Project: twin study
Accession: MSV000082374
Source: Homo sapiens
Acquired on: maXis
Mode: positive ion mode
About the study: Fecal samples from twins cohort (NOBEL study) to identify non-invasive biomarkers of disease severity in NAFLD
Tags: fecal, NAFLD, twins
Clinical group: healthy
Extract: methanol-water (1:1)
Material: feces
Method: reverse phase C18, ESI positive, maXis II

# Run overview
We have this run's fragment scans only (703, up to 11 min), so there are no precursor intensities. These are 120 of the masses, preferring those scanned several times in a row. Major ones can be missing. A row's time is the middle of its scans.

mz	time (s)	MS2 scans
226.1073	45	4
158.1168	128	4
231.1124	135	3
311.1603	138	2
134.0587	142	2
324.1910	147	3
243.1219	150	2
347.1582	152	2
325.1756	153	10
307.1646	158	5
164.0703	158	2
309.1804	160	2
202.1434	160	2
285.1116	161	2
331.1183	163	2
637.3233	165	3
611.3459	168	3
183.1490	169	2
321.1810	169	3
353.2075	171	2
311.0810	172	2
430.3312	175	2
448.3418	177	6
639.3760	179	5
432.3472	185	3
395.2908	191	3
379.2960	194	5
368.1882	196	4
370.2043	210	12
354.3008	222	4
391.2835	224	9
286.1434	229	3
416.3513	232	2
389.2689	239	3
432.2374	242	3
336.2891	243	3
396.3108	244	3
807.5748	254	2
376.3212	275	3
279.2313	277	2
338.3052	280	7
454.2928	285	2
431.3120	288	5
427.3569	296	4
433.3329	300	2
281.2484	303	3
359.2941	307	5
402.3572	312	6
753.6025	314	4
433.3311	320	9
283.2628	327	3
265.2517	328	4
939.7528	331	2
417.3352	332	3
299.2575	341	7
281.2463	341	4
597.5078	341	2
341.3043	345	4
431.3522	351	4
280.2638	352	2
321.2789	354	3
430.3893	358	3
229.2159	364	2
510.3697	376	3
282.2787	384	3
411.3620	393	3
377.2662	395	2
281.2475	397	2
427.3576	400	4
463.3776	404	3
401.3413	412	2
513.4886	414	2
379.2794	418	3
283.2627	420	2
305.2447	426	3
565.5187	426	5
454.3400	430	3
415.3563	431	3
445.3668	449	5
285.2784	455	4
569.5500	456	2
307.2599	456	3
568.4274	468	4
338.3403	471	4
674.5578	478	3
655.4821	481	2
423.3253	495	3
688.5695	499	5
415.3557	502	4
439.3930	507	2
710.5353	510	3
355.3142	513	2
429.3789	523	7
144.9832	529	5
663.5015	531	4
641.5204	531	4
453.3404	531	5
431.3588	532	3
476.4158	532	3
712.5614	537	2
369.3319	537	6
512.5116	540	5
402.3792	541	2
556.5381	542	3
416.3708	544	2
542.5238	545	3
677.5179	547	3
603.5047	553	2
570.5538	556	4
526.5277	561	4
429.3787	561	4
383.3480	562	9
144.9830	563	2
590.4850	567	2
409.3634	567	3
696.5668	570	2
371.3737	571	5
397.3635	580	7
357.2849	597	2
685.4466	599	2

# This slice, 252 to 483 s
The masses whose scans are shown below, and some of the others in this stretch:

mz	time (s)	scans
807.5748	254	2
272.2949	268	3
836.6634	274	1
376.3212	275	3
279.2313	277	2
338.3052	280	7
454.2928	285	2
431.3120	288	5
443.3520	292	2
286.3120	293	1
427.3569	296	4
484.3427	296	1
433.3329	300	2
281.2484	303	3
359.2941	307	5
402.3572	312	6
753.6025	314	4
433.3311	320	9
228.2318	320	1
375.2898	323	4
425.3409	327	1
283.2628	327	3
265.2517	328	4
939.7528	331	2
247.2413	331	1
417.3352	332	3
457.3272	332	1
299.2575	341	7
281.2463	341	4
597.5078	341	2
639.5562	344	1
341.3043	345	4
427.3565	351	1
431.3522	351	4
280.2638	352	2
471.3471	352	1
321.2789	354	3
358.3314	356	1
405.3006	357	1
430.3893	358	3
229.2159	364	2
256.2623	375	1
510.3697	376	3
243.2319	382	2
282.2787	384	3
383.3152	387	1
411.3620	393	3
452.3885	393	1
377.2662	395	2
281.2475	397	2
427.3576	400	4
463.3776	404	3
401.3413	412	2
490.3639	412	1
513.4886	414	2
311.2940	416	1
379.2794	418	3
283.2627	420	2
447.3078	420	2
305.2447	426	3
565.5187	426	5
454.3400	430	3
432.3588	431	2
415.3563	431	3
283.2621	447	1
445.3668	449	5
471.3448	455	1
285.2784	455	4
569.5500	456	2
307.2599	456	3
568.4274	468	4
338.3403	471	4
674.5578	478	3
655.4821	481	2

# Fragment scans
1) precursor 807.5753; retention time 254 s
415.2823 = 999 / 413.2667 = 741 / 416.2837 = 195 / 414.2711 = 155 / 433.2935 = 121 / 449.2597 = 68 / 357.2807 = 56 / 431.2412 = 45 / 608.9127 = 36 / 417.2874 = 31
Ion formula C48H80NaO8+; adduct and structure open. Class: Steroids and steroid derivatives.

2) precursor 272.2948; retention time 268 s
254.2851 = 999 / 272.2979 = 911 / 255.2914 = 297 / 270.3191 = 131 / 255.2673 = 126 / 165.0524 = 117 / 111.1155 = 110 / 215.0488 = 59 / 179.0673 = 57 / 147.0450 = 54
Precursor loses NH3 to 255.2673.

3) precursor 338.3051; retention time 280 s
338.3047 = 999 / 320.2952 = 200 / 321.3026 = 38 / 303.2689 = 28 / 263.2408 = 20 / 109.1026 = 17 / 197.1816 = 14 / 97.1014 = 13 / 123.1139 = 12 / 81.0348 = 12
Ion formula C21H40NO2+; adduct and structure open.

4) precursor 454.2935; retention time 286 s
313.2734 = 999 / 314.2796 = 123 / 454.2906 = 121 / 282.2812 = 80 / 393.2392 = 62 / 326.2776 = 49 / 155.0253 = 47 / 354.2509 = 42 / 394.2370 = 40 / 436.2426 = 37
LPE 16:0, C21H44NO7P, [M+H]+; lysophosphatidylethanolamine by its class-specific fragments.

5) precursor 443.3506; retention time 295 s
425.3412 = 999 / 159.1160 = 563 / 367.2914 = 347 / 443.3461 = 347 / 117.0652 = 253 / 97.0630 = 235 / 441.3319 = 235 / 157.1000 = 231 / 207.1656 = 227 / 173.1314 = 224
Fragment formulas: 425.3412 C29H45O2+, 159.1160 C12H15+. Ion formula C29H47O3+; adduct and structure open.

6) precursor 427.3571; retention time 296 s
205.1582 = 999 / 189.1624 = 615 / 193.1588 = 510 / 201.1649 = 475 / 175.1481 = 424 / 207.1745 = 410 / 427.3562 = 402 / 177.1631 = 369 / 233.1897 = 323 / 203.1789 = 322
Assigned ions: 205.1582 C14H21O+, 193.1588 C13H21O+, 189.1624 C14H21+, 175.1481 C13H19+. Ion formula C29H47O2+; adduct and structure open. Class: Prenol lipids.

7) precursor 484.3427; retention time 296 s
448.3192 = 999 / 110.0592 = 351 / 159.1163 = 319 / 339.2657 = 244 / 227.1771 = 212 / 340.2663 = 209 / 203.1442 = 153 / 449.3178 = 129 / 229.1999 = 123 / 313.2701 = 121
Precursor loses 2 H2O to 448.3192. Tentative composition C30H46NO4+. Class: Steroids and steroid derivatives.
Structure candidates for C30H45NO4 [M+H]+, most likely first: 32% CC(CCC(=O)Nc1ccccc1)C1CCC2C3C(O)CC4CC(O)CCC4(C)C3CC(O)C12C; 68% something else

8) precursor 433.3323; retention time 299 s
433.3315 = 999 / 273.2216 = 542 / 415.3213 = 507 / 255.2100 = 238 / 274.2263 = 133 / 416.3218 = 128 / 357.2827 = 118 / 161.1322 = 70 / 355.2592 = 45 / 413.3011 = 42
Ion formula C27H45O4+; adduct and structure open.

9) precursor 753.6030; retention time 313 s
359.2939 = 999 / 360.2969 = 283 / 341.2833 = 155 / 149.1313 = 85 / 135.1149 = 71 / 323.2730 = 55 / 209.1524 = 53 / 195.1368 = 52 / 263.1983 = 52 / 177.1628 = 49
Ion formula C48H81O6+; adduct and structure open. Class: Steroids and steroid derivatives.

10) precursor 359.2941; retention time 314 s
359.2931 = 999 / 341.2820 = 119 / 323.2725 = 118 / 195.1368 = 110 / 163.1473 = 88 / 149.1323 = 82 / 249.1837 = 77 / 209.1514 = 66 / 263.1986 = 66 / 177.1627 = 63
Ion formula C24H39O2+; adduct and structure open. Class: Steroids and steroid derivatives.

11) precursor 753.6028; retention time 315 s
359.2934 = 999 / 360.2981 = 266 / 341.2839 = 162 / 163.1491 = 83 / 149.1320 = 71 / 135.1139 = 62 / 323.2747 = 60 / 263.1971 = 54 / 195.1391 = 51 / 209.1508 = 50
Ion formula C48H81O6+; adduct and structure open.

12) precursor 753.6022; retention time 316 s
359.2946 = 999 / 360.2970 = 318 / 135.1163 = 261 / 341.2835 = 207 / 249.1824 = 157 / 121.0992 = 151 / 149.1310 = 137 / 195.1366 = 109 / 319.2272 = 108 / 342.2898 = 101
Fragment formulas: 359.2946 C24H39O2+, 341.2835 C24H37O+, 249.1824 C16H25O2+, 195.1366 C12H19O2+, 149.1310 C11H17+, 135.1163 C10H15+. Ion formula C48H81O6+; adduct and structure open.

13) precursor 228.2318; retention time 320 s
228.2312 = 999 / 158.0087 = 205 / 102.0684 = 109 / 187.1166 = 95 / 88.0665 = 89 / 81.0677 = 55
Tentative composition C14H30NO+.

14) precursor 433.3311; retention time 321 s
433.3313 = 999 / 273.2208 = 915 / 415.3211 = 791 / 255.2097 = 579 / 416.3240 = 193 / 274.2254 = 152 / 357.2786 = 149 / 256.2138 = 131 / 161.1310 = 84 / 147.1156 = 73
Ion formula C27H45O4+; adduct and structure open.

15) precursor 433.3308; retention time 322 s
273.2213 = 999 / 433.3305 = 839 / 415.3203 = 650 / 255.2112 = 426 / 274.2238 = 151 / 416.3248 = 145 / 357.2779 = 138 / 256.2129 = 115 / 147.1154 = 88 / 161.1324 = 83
Peaks explained: 415.3203 C27H43O3+, 273.2213 C19H29O+. Ion formula C27H45O4+; adduct and structure open.

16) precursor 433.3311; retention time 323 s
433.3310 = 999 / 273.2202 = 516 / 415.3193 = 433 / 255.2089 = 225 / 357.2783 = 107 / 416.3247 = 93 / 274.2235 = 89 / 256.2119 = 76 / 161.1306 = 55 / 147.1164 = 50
Ion formula C27H45O4+; adduct and structure open.

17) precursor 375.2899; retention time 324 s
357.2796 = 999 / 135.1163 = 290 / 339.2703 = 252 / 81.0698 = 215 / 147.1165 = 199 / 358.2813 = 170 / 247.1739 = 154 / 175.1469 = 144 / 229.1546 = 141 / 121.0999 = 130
Ion formula C24H39O3+; adduct and structure open.

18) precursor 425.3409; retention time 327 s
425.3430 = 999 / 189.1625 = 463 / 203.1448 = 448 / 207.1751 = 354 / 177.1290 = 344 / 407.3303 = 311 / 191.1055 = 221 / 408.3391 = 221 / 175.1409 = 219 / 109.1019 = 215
Precursor loses H2O to 407.3303. Ion formula C29H45O2+; adduct and structure open.

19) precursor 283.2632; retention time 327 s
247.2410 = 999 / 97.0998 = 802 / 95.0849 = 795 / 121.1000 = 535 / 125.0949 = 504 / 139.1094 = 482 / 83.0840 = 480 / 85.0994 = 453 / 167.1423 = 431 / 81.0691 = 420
Fragment formulas: 247.2410 C18H31+, 97.0998 C7H13+, 95.0849 C7H11+. Ion formula C18H35O2+; adduct and structure open.

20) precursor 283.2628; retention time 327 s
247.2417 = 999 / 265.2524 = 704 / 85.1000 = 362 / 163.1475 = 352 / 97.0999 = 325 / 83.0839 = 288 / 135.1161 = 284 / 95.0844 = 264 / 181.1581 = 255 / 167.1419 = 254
Peaks explained: 265.2524 C18H33O+, 247.2417 C18H31+. Ion formula C18H35O2+; adduct and structure open.

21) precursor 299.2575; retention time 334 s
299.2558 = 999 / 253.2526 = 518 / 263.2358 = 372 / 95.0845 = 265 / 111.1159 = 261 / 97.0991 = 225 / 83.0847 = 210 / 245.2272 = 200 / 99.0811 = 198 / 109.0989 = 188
Assigned product ions: 263.2358 C18H31O+, 253.2526 C17H33O+, 111.1159 C8H15+, 95.0845 C7H11+. Ion formula C18H35O3+; adduct and structure open.

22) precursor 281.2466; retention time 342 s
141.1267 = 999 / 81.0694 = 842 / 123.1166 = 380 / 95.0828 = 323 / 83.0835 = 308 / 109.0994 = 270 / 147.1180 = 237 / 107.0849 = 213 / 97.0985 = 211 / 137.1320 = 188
Ion formula C18H33O2+; adduct and structure open.

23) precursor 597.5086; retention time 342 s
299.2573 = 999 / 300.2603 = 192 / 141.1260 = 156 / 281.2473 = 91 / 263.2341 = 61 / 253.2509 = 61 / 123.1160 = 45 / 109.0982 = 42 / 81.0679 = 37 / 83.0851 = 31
Fragments: 299.2573 C18H35O3+, 281.2473 C18H33O2+, 141.1260 C9H17O+. Ion formula C36H69O6+; adduct and structure open.

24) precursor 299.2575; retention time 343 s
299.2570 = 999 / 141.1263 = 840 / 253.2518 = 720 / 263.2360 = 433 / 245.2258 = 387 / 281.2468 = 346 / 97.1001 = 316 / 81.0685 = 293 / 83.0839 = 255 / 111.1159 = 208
Assigned product ions: 263.2360 C18H31O+, 253.2518 C17H33O+, 245.2258 C18H29+, 141.1263 C9H17O+. Ion formula C18H35O3+; adduct and structure open. Class: Fatty Acyls.

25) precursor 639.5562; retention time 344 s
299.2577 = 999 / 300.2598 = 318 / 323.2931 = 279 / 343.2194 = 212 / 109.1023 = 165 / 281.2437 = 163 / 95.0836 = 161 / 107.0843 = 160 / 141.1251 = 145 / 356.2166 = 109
No confident match or formula.

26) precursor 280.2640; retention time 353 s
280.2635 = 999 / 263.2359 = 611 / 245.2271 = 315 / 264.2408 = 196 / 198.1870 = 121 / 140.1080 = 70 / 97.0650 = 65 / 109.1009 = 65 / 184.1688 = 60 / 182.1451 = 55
Ion formula C18H34NO+; adduct and structure open.

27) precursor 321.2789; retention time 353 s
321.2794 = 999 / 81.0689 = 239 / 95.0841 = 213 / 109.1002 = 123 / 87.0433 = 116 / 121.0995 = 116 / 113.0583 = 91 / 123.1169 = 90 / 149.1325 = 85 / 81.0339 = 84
Ion formula C21H37O2+; adduct and structure open.

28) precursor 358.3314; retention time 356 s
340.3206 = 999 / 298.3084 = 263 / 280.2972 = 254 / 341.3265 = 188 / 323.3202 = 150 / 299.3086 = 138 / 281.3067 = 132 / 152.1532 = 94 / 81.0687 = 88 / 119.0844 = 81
Precursor loses H2O to 340.3206, C2H4O2 to 298.3084. Ion C21H44NO3+, likely [M+H]+ of C21H43NO3; structure open.

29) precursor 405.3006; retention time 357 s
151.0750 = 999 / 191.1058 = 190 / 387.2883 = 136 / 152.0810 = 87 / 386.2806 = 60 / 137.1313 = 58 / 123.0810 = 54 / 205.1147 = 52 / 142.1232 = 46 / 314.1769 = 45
Precursor loses H2O to 387.2883. Peaks explained: 387.2883 C25H39O3+, 191.1058 C12H15O2+, 151.0750 C9H11O2+. [M+H]+ of C25H40O4; a weak lead is 11'-Carboxy-gamma-chromanol, Cc1c(O)cc2c(c1C)OC(C)(CCCC(C)CCCC(C)CCC(=O)O)CC2 or something close to it.

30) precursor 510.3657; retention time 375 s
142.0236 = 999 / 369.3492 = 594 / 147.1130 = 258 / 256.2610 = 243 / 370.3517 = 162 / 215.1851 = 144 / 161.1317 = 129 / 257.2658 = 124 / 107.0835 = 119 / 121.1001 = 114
Small ions: 161.1317 C12H17+, 121.1001 C9H13+.

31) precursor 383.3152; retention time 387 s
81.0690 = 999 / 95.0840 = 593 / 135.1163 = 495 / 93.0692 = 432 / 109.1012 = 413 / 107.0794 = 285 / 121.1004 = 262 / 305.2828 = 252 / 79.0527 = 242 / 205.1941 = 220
Fragment formulas: 135.1163 C10H15+, 81.0690 C6H9+. Ion formula C23H43O4+; adduct and structure open.

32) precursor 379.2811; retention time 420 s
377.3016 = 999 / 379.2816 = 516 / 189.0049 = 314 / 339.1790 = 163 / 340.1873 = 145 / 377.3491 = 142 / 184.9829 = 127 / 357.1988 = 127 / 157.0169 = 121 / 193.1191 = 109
Unknown.

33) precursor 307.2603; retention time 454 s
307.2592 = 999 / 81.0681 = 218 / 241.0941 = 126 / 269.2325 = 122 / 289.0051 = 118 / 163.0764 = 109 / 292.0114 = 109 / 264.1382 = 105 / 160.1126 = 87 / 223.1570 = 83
Ion formula C18H36NaO2+; adduct and structure open. Another ion of the same compound would help confirm this.

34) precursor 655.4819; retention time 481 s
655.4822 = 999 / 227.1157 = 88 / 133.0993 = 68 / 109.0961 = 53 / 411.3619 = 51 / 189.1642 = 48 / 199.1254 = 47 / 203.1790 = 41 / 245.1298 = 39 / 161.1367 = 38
Unknown.

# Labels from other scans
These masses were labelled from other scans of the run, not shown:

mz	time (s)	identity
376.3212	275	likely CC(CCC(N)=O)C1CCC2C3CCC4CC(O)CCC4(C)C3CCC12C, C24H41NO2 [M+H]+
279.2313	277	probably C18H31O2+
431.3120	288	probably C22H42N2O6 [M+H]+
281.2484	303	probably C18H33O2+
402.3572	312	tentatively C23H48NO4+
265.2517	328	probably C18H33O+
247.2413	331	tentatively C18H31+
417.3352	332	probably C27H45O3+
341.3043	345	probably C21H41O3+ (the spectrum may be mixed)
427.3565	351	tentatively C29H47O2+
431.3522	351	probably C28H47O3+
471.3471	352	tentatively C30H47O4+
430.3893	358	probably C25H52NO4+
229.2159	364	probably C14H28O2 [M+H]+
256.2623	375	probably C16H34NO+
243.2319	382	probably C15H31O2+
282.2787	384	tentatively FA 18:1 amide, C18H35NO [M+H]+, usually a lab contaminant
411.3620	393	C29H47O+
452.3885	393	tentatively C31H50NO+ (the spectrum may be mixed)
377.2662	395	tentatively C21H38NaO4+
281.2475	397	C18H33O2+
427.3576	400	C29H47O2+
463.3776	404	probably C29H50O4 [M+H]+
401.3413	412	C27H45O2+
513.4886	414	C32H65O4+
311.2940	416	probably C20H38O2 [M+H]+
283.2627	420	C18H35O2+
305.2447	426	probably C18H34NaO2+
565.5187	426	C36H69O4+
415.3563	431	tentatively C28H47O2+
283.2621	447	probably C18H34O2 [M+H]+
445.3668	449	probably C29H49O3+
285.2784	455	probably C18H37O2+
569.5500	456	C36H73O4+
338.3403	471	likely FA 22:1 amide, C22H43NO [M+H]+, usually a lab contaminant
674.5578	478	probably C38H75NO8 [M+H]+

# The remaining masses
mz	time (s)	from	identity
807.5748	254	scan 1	C48H80NaO8+
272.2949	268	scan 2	not assigned
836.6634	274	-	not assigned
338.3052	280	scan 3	C21H40NO2+
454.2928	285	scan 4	LPE 16:0, C21H44NO7P [M+H]+
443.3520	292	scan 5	probably C29H47O3+
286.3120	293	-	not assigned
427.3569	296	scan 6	C29H47O2+
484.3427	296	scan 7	tentatively C30H46NO4+
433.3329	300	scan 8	C27H45O4+
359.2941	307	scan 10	C24H39O2+
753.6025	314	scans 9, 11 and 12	C48H81O6+
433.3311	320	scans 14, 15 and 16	C27H45O4+
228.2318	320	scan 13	tentatively C14H30NO+
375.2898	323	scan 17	C24H39O3+
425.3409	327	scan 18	probably C29H45O2+
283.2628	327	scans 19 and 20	C18H35O2+
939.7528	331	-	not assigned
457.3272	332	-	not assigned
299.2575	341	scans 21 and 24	C18H35O3+
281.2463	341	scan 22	C18H33O2+
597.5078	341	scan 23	C36H69O6+
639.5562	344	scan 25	not assigned
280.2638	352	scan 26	C18H34NO+
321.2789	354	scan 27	C21H37O2+
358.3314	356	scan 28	probably C21H43NO3 [M+H]+
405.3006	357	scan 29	tentatively 11'-Carboxy-gamma-chromanol or an isomer, C25H40O4 [M+H]+
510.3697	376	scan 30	not assigned
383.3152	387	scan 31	probably C23H43O4+
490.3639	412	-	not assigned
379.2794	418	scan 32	not assigned
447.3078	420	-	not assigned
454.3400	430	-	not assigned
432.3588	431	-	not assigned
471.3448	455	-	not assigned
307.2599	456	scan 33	probably C18H36NaO2+
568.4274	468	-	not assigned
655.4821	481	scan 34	not assigned